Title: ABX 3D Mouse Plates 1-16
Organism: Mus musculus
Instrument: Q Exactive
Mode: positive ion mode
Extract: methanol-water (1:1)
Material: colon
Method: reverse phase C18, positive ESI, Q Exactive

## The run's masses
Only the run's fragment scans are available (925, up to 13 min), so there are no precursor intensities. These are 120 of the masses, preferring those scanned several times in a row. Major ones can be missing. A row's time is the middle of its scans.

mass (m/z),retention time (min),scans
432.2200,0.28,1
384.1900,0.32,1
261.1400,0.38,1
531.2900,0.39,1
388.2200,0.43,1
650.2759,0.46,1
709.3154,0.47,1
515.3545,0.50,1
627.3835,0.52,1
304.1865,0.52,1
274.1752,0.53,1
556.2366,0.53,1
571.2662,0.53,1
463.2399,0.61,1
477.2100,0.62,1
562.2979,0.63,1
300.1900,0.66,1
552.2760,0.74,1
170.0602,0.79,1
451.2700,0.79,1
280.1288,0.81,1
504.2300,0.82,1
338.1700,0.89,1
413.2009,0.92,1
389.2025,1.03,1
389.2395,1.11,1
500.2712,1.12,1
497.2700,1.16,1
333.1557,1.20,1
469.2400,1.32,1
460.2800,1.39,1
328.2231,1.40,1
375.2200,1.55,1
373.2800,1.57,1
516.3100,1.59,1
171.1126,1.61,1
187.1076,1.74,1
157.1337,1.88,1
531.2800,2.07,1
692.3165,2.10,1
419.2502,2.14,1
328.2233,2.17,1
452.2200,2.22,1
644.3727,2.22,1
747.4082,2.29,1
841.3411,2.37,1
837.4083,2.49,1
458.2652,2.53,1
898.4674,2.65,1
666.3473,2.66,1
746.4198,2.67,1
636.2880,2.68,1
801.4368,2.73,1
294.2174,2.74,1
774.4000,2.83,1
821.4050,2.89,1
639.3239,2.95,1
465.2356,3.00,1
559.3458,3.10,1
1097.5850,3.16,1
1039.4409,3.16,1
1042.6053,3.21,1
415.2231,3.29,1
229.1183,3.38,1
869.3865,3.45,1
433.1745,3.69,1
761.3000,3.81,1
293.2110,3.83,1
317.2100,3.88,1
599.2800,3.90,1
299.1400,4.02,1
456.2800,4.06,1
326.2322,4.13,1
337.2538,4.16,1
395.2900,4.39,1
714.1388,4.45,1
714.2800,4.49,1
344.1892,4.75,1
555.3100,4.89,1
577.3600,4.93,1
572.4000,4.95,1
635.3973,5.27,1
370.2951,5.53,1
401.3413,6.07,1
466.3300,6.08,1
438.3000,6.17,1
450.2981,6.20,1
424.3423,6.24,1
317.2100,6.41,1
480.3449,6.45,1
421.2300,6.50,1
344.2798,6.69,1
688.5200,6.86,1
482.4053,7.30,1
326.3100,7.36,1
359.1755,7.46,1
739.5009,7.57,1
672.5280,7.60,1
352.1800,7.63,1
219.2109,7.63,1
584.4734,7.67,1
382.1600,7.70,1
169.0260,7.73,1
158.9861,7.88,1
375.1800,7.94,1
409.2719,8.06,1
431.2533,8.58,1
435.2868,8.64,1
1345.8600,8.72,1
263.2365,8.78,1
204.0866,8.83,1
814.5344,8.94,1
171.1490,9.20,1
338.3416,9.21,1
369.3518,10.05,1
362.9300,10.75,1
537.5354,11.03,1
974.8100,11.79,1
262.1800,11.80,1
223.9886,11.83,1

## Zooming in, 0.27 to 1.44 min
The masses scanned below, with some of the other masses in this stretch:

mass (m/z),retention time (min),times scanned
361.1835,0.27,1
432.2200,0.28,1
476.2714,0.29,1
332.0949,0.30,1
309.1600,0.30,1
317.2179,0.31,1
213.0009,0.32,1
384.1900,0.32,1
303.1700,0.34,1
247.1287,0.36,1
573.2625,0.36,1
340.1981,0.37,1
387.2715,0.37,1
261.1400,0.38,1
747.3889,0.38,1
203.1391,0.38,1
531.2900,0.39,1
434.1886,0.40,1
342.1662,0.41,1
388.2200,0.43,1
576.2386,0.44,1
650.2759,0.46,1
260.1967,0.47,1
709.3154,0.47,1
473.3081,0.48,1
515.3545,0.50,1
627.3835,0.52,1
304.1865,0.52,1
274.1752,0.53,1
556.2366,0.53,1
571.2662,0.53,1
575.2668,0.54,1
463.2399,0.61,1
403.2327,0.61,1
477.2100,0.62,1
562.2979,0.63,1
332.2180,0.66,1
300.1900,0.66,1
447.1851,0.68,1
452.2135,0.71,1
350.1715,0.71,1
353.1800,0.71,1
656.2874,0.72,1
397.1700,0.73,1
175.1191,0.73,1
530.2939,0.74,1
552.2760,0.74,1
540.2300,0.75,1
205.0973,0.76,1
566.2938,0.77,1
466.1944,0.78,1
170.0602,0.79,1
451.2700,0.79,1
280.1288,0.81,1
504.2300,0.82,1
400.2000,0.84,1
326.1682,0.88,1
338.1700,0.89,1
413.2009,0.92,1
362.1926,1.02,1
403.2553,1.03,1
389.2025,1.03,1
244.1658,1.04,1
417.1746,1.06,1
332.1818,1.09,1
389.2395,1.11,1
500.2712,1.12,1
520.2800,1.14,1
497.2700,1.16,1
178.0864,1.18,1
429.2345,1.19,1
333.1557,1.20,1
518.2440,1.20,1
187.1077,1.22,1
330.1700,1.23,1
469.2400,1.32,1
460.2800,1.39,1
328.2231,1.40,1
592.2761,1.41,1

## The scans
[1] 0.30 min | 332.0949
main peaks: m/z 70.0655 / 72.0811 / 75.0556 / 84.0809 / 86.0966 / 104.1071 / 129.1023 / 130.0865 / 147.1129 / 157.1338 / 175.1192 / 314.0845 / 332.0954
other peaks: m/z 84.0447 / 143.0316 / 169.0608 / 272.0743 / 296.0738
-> Ion C11H19NNaO9+, likely [M+Na]+ of C11H19NO9; structure open. A better scan would help confirm this.
Assigned peaks: 70.0655 C4H8N+; 72.0811 C4H10N+; 84.0447 C4H6NO+; 84.0809 C5H10N+; 86.0966 C5H12N+; 104.1071 C5H14NO+; 130.0865 C6H12NO2+; 143.0316 C4H8NaO4+; 272.0743 C9H15NNaO7+ loss of C2H4O2; 314.0845 C11H17NNaO8+ loss of H2O; 332.0954 C11H19NNaO9+ (precursor)
Candidates for C11H19NO9 [M+Na]+, with the chance of each: 0.25 N-acetylneuraminate, CC(=O)NC1C(O)CC(O)(C(=O)O)OC1C(O)C(O)CO; 0.07 CC(=O)NC(O)(CC(=O)C(=O)O)CC(O)C(O)C(O)CO; 0.07 CC(=O)N(O)C1C(O)CC(O)(C(=O)O)OC1CC(O)CO; 0.06 CC(=O)NC1CC(O)(C(=O)O)OC(C(O)C(O)CO)C1O; 0.55 none of these

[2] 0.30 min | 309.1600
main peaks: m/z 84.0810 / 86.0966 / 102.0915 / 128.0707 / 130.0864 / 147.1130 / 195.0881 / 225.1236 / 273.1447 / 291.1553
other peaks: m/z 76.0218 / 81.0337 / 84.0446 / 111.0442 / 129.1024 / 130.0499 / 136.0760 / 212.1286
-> By mass alone: 147.1130 C6H15N2O2+, 136.0760 C8H10NO+, 130.0864 C6H12NO2+, 130.0499 C5H8NO3+, 128.0707 C6H10NO2+, 111.0442 C6H7O2+, 102.0915 C5H12NO+, 86.0966 C5H12N+, 84.0810 C5H10N+, 84.0446 C4H6NO+, 81.0337 C5H5O+. Often a marker: 86.0966 (leucine or isoleucine immonium), 84.0810 (lysine or pipecolate immonium); isomers are possible. Candidate ion formulas, none certain: C19H21N2O2+, score 0.32.

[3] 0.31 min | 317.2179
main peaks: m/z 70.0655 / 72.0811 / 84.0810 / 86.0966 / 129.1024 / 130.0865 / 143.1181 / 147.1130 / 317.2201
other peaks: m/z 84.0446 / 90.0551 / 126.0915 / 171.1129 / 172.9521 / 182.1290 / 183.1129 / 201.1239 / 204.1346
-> Ion C14H29N4O4+, likely [M+H]+ of C14H28N4O4; structure open. Likely class: Polypeptides.
Assigned peaks: 70.0655 C4H8N+; 72.0811 C4H10N+; 84.0446 C4H6NO+; 84.0810 C5H10N+; 86.0966 C5H12N+; 90.0551 C3H8NO2+; 126.0915 C7H12NO+; 130.0865 C6H12NO2+; 143.1181 C7H15N2O+; 147.1130 C6H15N2O2+; 171.1129 C8H15N2O2+; 182.1290 C9H16N3O+; 183.1129 C9H15N2O2+; 201.1239 C9H17N2O3+; 204.1346 C8H18N3O3+; 317.2201 C14H29N4O4+ (precursor)
Candidates for C14H28N4O4 [M+H]+, with the chance of each: 0.09 leucylglycyllysine, CC(C)CC(N)C(=O)NCC(=O)NC(CCCCN)C(=O)O; 0.07 isoleucylglycyllysine, CCC(C)C(N)C(=O)NCC(=O)NC(CCCCN)C(=O)O; 0.04 glycylisoleucyllysine, CCC(C)C(NC(=O)CN)C(=O)NC(CCCCN)C(=O)O; 0.80 none of these

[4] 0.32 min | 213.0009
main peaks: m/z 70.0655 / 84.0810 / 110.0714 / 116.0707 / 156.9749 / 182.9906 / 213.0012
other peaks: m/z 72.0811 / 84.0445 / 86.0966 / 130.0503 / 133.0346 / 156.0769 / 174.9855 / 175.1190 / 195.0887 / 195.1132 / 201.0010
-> Mass differences fit CH2O to 182.9906.

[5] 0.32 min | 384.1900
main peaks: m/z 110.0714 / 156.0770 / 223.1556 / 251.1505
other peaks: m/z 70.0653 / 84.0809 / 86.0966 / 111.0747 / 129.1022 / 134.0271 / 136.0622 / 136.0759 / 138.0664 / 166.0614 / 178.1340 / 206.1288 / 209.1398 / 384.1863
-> [M+H]+ of C16H25N5O6; a weak lead is CC(C)CC(NC(=O)C(Cc1cnc[nH]1)NC(=O)C(N)CC(=O)O)C(=O)O or something close to it.
Assigned peaks: 70.0653 C4H8N+; 86.0966 C5H12N+; 110.0714 C5H8N3+; 136.0622 C5H6N5+; 138.0664 C6H8N3O+; 156.0770 C6H10N3O2+; 178.1340 C10H16N3+; 223.1556 C11H19N4O+; 251.1505 C12H19N4O2+; 384.1863 C16H26N5O6+ (precursor)

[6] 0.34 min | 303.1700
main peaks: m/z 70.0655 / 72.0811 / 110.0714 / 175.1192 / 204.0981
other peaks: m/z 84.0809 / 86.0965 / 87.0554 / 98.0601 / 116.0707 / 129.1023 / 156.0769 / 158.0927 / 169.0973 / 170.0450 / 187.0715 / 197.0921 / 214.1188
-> By mass alone: 169.0973 C8H13N2O2+, 116.0707 C5H10NO2+, 110.0714 C5H8N3+, 98.0601 C5H8NO+, 87.0554 C3H7N2O+, 86.0965 C5H12N+, 84.0809 C5H10N+, 72.0811 C4H10N+, 70.0655 C4H8N+. Often a marker: 110.0714 (histidine immonium), 70.0655 (proline immonium); isomers are possible. Candidate ion formulas, none certain: C17H23N2O3+, score 0.45. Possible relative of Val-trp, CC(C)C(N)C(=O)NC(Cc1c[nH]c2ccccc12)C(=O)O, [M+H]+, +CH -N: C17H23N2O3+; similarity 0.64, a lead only.

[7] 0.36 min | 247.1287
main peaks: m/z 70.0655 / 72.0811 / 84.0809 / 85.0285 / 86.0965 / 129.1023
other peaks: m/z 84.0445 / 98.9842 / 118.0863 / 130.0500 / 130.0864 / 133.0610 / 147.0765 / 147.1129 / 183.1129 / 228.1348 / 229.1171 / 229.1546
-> Ion C10H19N2O5+, likely [M+H]+ of C10H18N2O5; structure open.
Assigned peaks: 70.0655 C4H8N+; 72.0811 C4H10N+; 84.0445 C4H6NO+; 84.0809 C5H10N+; 85.0285 C4H5O2+; 86.0965 C5H12N+; 118.0863 C5H12NO2+; 130.0500 C5H8NO3+; 130.0864 C6H12NO2+; 133.0610 C4H9N2O3+; 147.0765 C5H11N2O3+; 147.1129 C6H15N2O2+; 183.1129 C9H15N2O2+ loss of CH2O2 + H2O
Candidates for C10H18N2O5 [M+H]+, with the chance of each: 0.13 Ile-Asp, CCC(C)C(N)C(=O)NC(CC(=O)O)C(=O)O; 0.11 Leu-Asp, CC(C)CC(N)C(=O)NC(CC(=O)O)C(=O)O; 0.07 Asp-Ile, CCC(C)C(NC(=O)C(N)CC(=O)O)C(=O)O; 0.69 none of these

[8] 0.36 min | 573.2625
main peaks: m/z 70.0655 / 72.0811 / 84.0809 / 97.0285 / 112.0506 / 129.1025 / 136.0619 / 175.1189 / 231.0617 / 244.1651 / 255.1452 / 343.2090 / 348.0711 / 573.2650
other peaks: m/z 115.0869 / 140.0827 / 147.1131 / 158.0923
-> By mass alone: 158.0923 C6H12N3O2+, 147.1131 C6H15N2O2+, 136.0619 C5H6N5+, 115.0869 C5H11N2O+, 112.0506 C4H6N3O+, 97.0285 C5H5O2+, 84.0809 C5H10N+, 72.0811 C4H10N+, 70.0655 C4H8N+. Often a marker: 136.0619 (protonated adenine), 84.0809 (lysine or pipecolate immonium), 70.0655 (proline immonium); isomers are possible.

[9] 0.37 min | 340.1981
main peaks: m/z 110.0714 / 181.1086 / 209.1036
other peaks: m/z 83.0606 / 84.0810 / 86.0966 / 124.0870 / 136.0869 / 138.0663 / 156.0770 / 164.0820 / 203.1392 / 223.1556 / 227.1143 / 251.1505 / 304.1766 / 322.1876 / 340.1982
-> [M+H]+ of C15H25N5O4; a weak lead is CC(C)CC(N)C(=O)NC(Cc1cnc[nH]1)C(=O)NC(C)C(=O)O or something close to it. Likely class: Polypeptides.
Assigned peaks: 110.0714 C5H8N3+; 136.0869 C7H10N3+; 138.0663 C6H8N3O+; 164.0820 C8H10N3O+; 181.1086 C8H13N4O+; 209.1036 C9H13N4O2+; 227.1143 C9H15N4O3+; 304.1766 C15H22N5O2+ loss of 2 H2O; 340.1982 C15H26N5O4+ (precursor)

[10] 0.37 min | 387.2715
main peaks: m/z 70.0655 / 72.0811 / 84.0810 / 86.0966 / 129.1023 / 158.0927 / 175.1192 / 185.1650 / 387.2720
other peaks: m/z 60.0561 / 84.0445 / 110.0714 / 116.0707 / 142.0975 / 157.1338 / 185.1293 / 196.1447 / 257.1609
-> [M+H]+ of C17H34N6O4; a weak lead is isoleucylvalylarginine, CCC(C)C(N)C(=O)NC(C(=O)NC(CCCN=C(N)N)C(=O)O)C(C)C or something close to it.
Assigned peaks: 70.0655 C4H8N+; 72.0811 C4H10N+; 84.0445 C4H6NO+; 84.0810 C5H10N+; 86.0966 C5H12N+; 110.0714 C5H8N3+; 116.0707 C5H10NO2+; 142.0975 C6H12N3O+; 157.1338 C8H17N2O+; 158.0927 C6H12N3O2+; 175.1192 C6H15N4O2+; 185.1293 C9H17N2O2+; 185.1650 C10H21N2O+; 196.1447 C10H18N3O+; 257.1609 C11H21N4O3+; 387.2720 C17H35N6O4+ (precursor)
Candidates for C17H34N6O4 [M+H]+, with the chance of each: 0.19 isoleucylvalylarginine, CCC(C)C(N)C(=O)NC(C(=O)NC(CCCN=C(N)N)C(=O)O)C(C)C; 0.08 leucylvalylarginine, CC(C)CC(N)C(=O)NC(C(=O)NC(CCCNC(=N)N)C(=O)O)C(C)C; 0.05 valylleucylarginine, CC(C)CC(NC(=O)C(N)C(C)C)C(=O)NC(CCCN=C(N)N)C(=O)O; 0.05 VIR, CCC(C)C(NC(=O)C(N)C(C)C)C(=O)NC(CCCN=C(N)N)C(=O)O; 0.63 none of these

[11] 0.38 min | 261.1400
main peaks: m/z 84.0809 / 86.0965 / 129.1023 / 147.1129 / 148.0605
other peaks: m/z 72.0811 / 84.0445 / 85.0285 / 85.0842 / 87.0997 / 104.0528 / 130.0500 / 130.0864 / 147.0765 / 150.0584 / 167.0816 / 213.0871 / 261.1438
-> By mass alone: 147.1129 C6H15N2O2+, 130.0864 C6H12NO2+, 86.0965 C5H12N+, 84.0809 C5H10N+, 84.0445 C4H6NO+. Often a marker: 86.0965 (leucine or isoleucine immonium), 84.0809 (lysine or pipecolate immonium); isomers are possible.

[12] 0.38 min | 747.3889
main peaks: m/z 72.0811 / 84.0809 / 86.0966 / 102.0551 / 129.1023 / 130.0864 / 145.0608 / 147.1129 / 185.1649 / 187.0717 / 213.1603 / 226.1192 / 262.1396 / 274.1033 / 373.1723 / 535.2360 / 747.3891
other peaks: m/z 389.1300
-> [M+H]+ of C31H54N8O13; a weak lead is CC(C)CC(NC(=O)C(N)C(C)C)C(=O)NC(CO)C(=O)NCC(=O)NC(CCC(=O)O)C(=O)NC(CC(=O)O)C(=O)NC(CCCCN)C(=O)O or something close to it.
Assigned peaks: 72.0811 C4H10N+; 84.0809 C5H10N+; 86.0966 C5H12N+; 102.0551 C4H8NO2+; 130.0864 C6H12NO2+; 145.0608 C5H9N2O3+; 147.1129 C6H15N2O2+; 185.1649 C10H21N2O+; 187.0717 C7H11N2O4+; 213.1603 C11H21N2O2+; 226.1192 C10H16N3O3+; 262.1396 C10H20N3O5+; 274.1033 C10H16N3O6+; 535.2360 C20H35N6O11+; 747.3891 C31H55N8O13+ (precursor)
Candidates for C31H54N8O13 [M+H]+, with the chance of each: 0.33 CC(C)CC(NC(=O)C(N)C(C)C)C(=O)NC(CO)C(=O)NCC(=O)NC(CCC(=O)O)C(=O)NC(CC(=O)O)C(=O)NC(CCCCN)C(=O)O; 0.67 none of these

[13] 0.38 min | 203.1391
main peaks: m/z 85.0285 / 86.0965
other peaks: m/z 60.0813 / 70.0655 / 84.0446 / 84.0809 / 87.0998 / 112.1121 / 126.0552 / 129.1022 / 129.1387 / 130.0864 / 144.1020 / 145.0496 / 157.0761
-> Ion C9H19N2O3+, likely [M+H]+ of C9H18N2O3; structure open.
Assigned peaks: 60.0813 C3H10N+; 70.0655 C4H8N+; 84.0809 C5H10N+; 85.0285 C4H5O2+; 86.0965 C5H12N+; 112.1121 C7H14N+ loss of C2H5NO3; 129.1387 C7H17N2+ loss of C2H2O3

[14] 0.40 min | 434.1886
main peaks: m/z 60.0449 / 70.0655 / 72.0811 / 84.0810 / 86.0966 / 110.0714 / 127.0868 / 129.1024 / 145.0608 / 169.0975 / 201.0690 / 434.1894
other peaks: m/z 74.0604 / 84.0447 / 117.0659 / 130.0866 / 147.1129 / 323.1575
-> Best ion formula, uncertain: C16H28N5O9+. Another ion of the same compound would help confirm this.
Assigned peaks: 60.0449 C2H6NO+; 70.0655 C4H8N+; 72.0811 C4H10N+; 74.0604 C3H8NO+; 84.0447 C4H6NO+; 84.0810 C5H10N+; 86.0966 C5H12N+; 110.0714 C5H8N3+; 117.0659 C4H9N2O2+; 127.0868 C6H11N2O+; 130.0866 C6H12NO2+; 145.0608 C5H9N2O3+; 147.1129 C6H15N2O2+; 169.0975 C8H13N2O2+; 323.1575 C11H23N4O7+; 434.1894 C16H28N5O9+ (precursor)

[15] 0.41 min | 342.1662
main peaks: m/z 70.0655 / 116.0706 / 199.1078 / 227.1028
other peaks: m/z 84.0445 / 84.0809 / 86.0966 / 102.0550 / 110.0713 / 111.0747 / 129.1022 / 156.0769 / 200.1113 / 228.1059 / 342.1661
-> Likely Pro-Glu-Pro, O=C(O)CCC(NC(=O)C1CCCN1)C(=O)N1CCCC1C(=O)O or a close isomer (C15H23N3O6, [M+H]+).
Assigned peaks: 70.0655 C4H8N+; 110.0713 C5H8N3+; 116.0706 C5H10NO2+; 199.1078 C9H15N2O3+; 227.1028 C10H15N2O4+; 342.1661 C15H24N3O6+ (precursor)

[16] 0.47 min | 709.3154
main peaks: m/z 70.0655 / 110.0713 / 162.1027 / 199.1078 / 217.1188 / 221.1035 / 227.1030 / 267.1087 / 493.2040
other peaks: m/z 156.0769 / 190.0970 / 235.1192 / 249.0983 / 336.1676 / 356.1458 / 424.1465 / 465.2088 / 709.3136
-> By mass alone: 162.1027 C9H12N3+, 156.0769 C6H10N3O2+, 110.0713 C5H8N3+, 70.0655 C4H8N+. Often a marker: 110.0713 (histidine immonium), 70.0655 (proline immonium); isomers are possible. Candidate ion formulas, none certain: C29H49N4O16+, score 0.10.

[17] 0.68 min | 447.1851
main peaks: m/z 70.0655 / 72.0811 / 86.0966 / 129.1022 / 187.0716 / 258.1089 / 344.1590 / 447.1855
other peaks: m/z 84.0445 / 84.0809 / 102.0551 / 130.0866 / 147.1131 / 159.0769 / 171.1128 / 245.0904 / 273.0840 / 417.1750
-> Ion C19H28N4NaO7+, likely [M+Na]+ of C19H28N4O7; structure open. Likely class: Polypeptides. Another ion of the same compound would help confirm this.
Assigned peaks: 70.0655 C4H8N+; 72.0811 C4H10N+; 84.0445 C4H6NO+; 84.0809 C5H10N+; 86.0966 C5H12N+; 102.0551 C4H8NO2+; 130.0866 C6H12NO2+; 147.1131 C6H15N2O2+; 159.0769 C6H11N2O3+; 171.1128 C8H15N2O2+; 187.0716 C7H11N2O4+; 245.0904 C11H14N2NaO3+; 258.1089 C10H16N3O5+; 344.1590 C16H23N3NaO4+; 417.1750 C18H26N4NaO6+ loss of CH2O; 447.1855 C19H28N4NaO7+ (precursor)

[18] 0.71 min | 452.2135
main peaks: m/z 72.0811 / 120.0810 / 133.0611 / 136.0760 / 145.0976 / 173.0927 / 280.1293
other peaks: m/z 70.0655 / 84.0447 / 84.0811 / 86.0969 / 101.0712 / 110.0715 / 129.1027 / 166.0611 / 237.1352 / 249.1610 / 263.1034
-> Best ion formula, uncertain: C20H30N5O7+. Another ion of the same compound would help confirm this.
Assigned peaks: 70.0655 C4H8N+; 72.0811 C4H10N+; 84.0447 C4H6NO+; 84.0811 C5H10N+; 86.0969 C5H12N+; 101.0712 C4H9N2O+; 110.0715 C5H8N3+; 120.0810 C8H10N+; 133.0611 C4H9N2O3+; 136.0760 C8H10NO+; 145.0976 C6H13N2O2+; 166.0611 C7H8N3O2+; 173.0927 C7H13N2O3+; 237.1352 C11H17N4O2+; 249.1610 C14H21N2O2+; 263.1034 C13H15N2O4+; 280.1293 C13H18N3O4+

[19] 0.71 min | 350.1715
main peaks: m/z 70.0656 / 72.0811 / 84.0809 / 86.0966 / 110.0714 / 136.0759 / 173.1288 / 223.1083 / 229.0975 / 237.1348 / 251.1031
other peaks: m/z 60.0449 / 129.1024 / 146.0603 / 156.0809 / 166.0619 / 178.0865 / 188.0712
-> Ion C17H24N3O5+, likely [M+H]+ of C17H23N3O5; structure open. A better scan would help confirm this.
Assigned peaks: 60.0449 C2H6NO+; 70.0656 C4H8N+; 72.0811 C4H10N+; 84.0809 C5H10N+; 86.0966 C5H12N+; 110.0714 C5H8N3+; 136.0759 C8H10NO+; 146.0603 C9H8NO+; 156.0809 C11H10N+; 166.0619 C7H8N3O2+; 173.1288 C8H17N2O2+; 178.0865 C10H12NO2+; 188.0712 C11H10NO2+; 223.1083 C11H15N2O3+; 229.0975 C13H13N2O2+; 251.1031 C12H15N2O4+ loss of C5H9NO
Candidates for C17H23N3O5 [M+H]+, with the chance of each: 0.47 Pro-Tyr-Ala, CC(NC(=O)C(Cc1ccc(O)cc1)NC(=O)C1CCCN1)C(=O)O; 0.53 none of these

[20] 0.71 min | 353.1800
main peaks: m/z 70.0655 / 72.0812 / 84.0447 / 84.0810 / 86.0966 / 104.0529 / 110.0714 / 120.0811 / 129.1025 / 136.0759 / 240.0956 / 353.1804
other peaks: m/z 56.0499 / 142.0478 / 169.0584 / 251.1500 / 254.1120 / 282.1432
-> Ion C14H26N4NaO5+, likely [M+Na]+ of C14H26N4O5; structure open. Another ion of the same compound would help confirm this.
Assigned peaks: 56.0499 C3H6N+; 70.0655 C4H8N+; 72.0812 C4H10N+; 84.0447 C4H6NO+; 84.0810 C5H10N+; 86.0966 C5H12N+; 110.0714 C5H8N3+; 120.0811 C8H10N+; 136.0759 C8H10NO+; 142.0478 C4H9NNaO3+; 169.0584 C5H10N2NaO3+; 240.0956 C8H15N3NaO4+; 251.1500 C12H19N4O2+; 254.1120 C9H17N3NaO4+ loss of C5H9NO; 282.1432 C11H21N3NaO4+ loss of C3H5NO; 353.1804 C14H26N4NaO5+ (precursor)

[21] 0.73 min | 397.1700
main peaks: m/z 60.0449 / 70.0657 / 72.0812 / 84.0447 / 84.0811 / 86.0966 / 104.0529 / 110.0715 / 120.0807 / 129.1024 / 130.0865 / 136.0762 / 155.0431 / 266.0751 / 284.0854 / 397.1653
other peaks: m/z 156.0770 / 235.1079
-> By mass alone: 156.0770 C6H10N3O2+, 136.0762 C8H10NO+, 130.0865 C6H12NO2+, 120.0807 C8H10N+, 110.0715 C5H8N3+, 86.0966 C5H12N+, 84.0811 C5H10N+, 84.0447 C4H6NO+, 72.0812 C4H10N+, 70.0657 C4H8N+, 60.0449 C2H6NO+. Often a marker: 136.0762 (tyrosine immonium), 120.0807 (phenylalanine immonium), 110.0715 (histidine immonium); isomers are possible.

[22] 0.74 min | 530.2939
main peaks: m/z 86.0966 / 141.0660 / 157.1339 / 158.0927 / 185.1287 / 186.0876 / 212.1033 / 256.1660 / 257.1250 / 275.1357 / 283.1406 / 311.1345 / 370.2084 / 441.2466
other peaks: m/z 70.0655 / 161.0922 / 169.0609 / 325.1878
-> Ion C22H40N7O8+, likely [M+H]+ of C22H39N7O8; structure open. A better scan would help confirm this.
Assigned peaks: 70.0655 C4H8N+; 86.0966 C5H12N+; 141.0660 C6H9N2O2+; 157.1339 C8H17N2O+; 158.0927 C6H12N3O2+; 161.0922 C6H13N2O3+; 169.0609 C7H9N2O3+; 185.1287 C9H17N2O2+; 186.0876 C7H12N3O3+; 212.1033 C9H14N3O3+; 256.1660 C12H22N3O3+; 257.1250 C10H17N4O4+; 275.1357 C10H19N4O5+; 283.1406 C12H19N4O4+; 311.1345 C13H19N4O5+; 325.1878 C15H25N4O4+; 370.2084 C16H28N5O5+; 441.2466 C19H33N6O6+ loss of C3H7NO2

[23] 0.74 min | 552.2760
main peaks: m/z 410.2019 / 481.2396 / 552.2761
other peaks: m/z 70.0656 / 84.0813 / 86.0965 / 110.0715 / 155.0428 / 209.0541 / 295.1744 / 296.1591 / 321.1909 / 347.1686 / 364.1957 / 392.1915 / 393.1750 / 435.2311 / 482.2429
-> Appears at about the same time as scan 22, and the two masses fit one molecule, C22H39N7O8, as [M+H]+ there and [M+Na]+ here. So this ion is probably C22H39N7NaO8+.
Assigned peaks: 70.0656 C4H8N+; 84.0813 C5H10N+; 86.0965 C5H12N+; 110.0715 C5H8N3+; 155.0428 C4H8N2NaO3+; 392.1915 C16H27N5NaO5+; 552.2761 C22H39N7NaO8+ (precursor)

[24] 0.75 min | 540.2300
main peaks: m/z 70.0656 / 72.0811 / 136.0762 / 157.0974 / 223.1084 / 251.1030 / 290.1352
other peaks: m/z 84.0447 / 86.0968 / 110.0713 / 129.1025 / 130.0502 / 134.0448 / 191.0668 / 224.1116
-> [M+H]+ of C23H33N5O10; a weak lead is CC(C)C(NC(=O)CNC(=O)C(Cc1ccc(O)cc1)NC(=O)C(N)CC(=O)O)C(=O)NC(CO)C(=O)O or something close to it.
Assigned peaks: 70.0656 C4H8N+; 72.0811 C4H10N+; 84.0447 C4H6NO+; 86.0968 C5H12N+; 110.0713 C5H8N3+; 134.0448 C4H8NO4+; 136.0762 C8H10NO+; 157.0974 C7H13N2O2+; 191.0668 C6H11N2O5+; 223.1084 C11H15N2O3+; 251.1030 C12H15N2O4+; 290.1352 C11H20N3O6+

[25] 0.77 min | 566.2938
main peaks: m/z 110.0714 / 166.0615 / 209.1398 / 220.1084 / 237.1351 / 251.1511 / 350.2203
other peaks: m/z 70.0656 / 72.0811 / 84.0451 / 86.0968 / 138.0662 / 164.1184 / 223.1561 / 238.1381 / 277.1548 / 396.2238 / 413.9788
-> Best ion formula, uncertain: C25H40N7O8+.
Assigned peaks: 70.0656 C4H8N+; 72.0811 C4H10N+; 84.0451 C4H6NO+; 86.0968 C5H12N+; 110.0714 C5H8N3+; 138.0662 C6H8N3O+; 164.1184 C9H14N3+; 166.0615 C7H8N3O2+; 209.1398 C10H17N4O+; 220.1084 C11H14N3O2+; 223.1561 C11H19N4O+; 237.1351 C11H17N4O2+; 251.1511 C12H19N4O2+; 277.1548 C15H21N2O3+; 350.2203 C17H28N5O3+; 396.2238 C18H30N5O5+

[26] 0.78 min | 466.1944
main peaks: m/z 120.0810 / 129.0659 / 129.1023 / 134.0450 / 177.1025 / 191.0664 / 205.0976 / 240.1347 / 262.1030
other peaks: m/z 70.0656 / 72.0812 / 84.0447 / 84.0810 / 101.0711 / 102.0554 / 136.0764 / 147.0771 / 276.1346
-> [M+H]+ of C20H27N5O8; a weak lead is CC(NC(=O)C(Cc1ccccc1)NC(=O)CN)C(=O)NCC(=O)NC(CC(=O)O)C(=O)O or something close to it. Likely class: Polypeptides.
Assigned peaks: 70.0656 C4H8N+; 84.0447 C4H6NO+; 84.0810 C5H10N+; 101.0711 C4H9N2O+; 102.0554 C4H8NO2+; 120.0810 C8H10N+; 129.0659 C5H9N2O2+; 134.0450 C4H8NO4+; 136.0764 C8H10NO+; 147.0771 C5H11N2O3+; 177.1025 C10H13N2O+; 191.0664 C6H11N2O5+; 205.0976 C11H13N2O2+; 240.1347 C11H18N3O3+; 262.1030 C9H16N3O6+; 276.1346 C14H18N3O3+

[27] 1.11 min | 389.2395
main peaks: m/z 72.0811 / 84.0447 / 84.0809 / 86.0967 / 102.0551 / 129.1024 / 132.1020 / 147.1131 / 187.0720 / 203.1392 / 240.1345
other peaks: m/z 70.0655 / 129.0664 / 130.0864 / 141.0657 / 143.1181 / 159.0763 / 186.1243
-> Ion C17H33N4O6+, likely [M+H]+ of C17H32N4O6; structure open. Likely class: Polypeptides.
Assigned peaks: 70.0655 C4H8N+; 72.0811 C4H10N+; 84.0447 C4H6NO+; 84.0809 C5H10N+; 86.0967 C5H12N+; 102.0551 C4H8NO2+; 129.0664 C5H9N2O2+; 130.0864 C6H12NO2+; 132.1020 C6H14NO2+; 141.0657 C6H9N2O2+; 143.1181 C7H15N2O+; 147.1131 C6H15N2O2+; 159.0763 C6H11N2O3+; 186.1243 C8H16N3O2+; 187.0720 C7H11N2O4+; 203.1392 C9H19N2O3+; 240.1345 C11H18N3O3+
Candidates for C17H32N4O6 [M+H]+, with the chance of each: 0.07 Glu-Lys-Ile, CCC(C)C(NC(=O)C(CCCCN)NC(=O)C(N)CCC(=O)O)C(=O)O; 0.04 Glu-Lys-Leu, CC(C)CC(NC(=O)C(CCCCN)NC(=O)C(N)CCC(=O)O)C(=O)O; 0.89 none of these

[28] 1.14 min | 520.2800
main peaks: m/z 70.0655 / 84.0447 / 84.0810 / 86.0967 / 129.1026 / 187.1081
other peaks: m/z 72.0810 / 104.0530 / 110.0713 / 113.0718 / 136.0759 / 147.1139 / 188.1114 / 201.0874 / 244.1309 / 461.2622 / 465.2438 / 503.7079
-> By mass alone: 136.0759 C8H10NO+, 113.0718 C5H9N2O+, 110.0713 C5H8N3+, 86.0967 C5H12N+, 84.0810 C5H10N+, 84.0447 C4H6NO+, 72.0810 C4H10N+, 70.0655 C4H8N+. Often a marker: 86.0967 (leucine or isoleucine immonium), 84.0810 (lysine or pipecolate immonium), 84.0447 (glutamate or glutamine fragment); isomers are possible.

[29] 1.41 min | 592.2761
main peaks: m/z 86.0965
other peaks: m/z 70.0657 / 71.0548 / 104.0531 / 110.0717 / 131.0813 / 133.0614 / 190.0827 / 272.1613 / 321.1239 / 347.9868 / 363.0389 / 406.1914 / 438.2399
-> By mass alone: 131.0813 C5H11N2O2+, 86.0965 C5H12N+, 70.0657 C4H8N+. Often a marker: 86.0965 (leucine or isoleucine immonium); isomers are possible.

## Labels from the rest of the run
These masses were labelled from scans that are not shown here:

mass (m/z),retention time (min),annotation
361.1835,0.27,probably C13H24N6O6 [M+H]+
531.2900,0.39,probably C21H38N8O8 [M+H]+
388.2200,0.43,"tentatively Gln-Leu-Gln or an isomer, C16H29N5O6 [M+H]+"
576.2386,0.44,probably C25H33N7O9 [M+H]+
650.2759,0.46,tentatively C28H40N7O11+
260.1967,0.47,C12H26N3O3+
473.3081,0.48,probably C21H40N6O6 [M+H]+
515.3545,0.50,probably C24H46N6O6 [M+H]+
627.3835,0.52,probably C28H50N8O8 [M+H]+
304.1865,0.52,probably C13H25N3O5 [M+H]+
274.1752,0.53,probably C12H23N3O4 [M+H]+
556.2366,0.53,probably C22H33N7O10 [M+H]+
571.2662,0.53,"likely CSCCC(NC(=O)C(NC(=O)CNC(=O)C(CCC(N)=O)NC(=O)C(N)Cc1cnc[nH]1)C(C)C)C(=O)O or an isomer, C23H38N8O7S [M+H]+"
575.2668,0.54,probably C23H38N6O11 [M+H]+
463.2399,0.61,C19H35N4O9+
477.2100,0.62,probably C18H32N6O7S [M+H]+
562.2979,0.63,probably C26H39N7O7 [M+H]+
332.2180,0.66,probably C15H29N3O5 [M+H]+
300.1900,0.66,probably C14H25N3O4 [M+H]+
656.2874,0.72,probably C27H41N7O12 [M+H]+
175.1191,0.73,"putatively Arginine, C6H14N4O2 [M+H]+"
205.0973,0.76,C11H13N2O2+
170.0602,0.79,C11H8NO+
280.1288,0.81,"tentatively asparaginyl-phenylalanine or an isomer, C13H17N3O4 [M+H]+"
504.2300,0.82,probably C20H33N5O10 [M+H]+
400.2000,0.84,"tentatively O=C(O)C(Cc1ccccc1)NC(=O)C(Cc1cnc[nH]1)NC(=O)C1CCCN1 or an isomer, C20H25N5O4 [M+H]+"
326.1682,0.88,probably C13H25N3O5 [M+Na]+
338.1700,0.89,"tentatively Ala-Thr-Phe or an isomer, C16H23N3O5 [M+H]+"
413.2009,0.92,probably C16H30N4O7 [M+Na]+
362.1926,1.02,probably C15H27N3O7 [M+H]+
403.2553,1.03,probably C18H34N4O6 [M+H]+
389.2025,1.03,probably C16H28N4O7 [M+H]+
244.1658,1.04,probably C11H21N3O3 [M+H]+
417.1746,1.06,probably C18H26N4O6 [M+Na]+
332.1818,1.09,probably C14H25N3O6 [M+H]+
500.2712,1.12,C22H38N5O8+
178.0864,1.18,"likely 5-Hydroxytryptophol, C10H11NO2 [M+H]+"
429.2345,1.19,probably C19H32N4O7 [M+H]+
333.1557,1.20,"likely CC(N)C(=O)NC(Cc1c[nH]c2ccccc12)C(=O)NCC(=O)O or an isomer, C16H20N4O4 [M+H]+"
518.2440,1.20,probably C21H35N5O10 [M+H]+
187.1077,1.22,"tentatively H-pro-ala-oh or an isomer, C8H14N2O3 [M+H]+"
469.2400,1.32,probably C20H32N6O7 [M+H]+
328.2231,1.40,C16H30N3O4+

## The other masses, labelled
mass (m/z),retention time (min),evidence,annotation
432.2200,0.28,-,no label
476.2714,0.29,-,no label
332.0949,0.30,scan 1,probably C11H19NO9 [M+Na]+
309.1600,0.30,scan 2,no label
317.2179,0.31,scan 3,probably C14H28N4O4 [M+H]+
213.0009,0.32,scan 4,no label
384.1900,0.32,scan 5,"tentatively CC(C)CC(NC(=O)C(Cc1cnc[nH]1)NC(=O)C(N)CC(=O)O)C(=O)O or an isomer, C16H25N5O6 [M+H]+"
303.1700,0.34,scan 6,no label
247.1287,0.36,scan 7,probably C10H18N2O5 [M+H]+
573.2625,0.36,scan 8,no label
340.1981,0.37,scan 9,"tentatively CC(C)CC(N)C(=O)NC(Cc1cnc[nH]1)C(=O)NC(C)C(=O)O or an isomer, C15H25N5O4 [M+H]+"
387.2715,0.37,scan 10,"tentatively isoleucylvalylarginine or an isomer, C17H34N6O4 [M+H]+"
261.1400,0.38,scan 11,no label
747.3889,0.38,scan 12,"tentatively CC(C)CC(NC(=O)C(N)C(C)C)C(=O)NC(CO)C(=O)NCC(=O)NC(CCC(=O)O)C(=O)NC(CC(=O)O)C(=O)NC(CCCCN)C(=O)O or an isomer, C31H54N8O13 [M+H]+"
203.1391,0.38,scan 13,probably C9H18N2O3 [M+H]+
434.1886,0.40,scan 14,tentatively C16H28N5O9+
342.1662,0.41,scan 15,"likely Pro-Glu-Pro or an isomer, C15H23N3O6 [M+H]+"
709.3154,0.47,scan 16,no label
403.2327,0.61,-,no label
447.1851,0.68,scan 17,probably C19H28N4O7 [M+Na]+
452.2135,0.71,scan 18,tentatively C20H30N5O7+
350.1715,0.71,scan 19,probably C17H23N3O5 [M+H]+
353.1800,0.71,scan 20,probably C14H26N4O5 [M+Na]+
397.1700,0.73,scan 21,no label
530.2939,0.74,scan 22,probably C22H39N7O8 [M+H]+
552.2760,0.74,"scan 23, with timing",probably [M+Na]+ of the molecule that gives 530.2939 (C22H39N7O8)
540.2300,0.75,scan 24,"tentatively CC(C)C(NC(=O)CNC(=O)C(Cc1ccc(O)cc1)NC(=O)C(N)CC(=O)O)C(=O)NC(CO)C(=O)O or an isomer, C23H33N5O10 [M+H]+"
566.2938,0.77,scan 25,tentatively C25H40N7O8+
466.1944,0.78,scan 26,"tentatively CC(NC(=O)C(Cc1ccccc1)NC(=O)CN)C(=O)NCC(=O)NC(CC(=O)O)C(=O)O or an isomer, C20H27N5O8 [M+H]+"
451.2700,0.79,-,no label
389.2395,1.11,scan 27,probably C17H32N4O6 [M+H]+
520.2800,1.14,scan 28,no label
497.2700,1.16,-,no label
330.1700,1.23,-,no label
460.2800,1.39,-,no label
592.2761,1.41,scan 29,no label

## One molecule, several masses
- At 0.74 min, 2 masses probably come from one molecule, C22H39N7O8: 530.2939 [M+H]+ and 552.2760 [M+Na]+.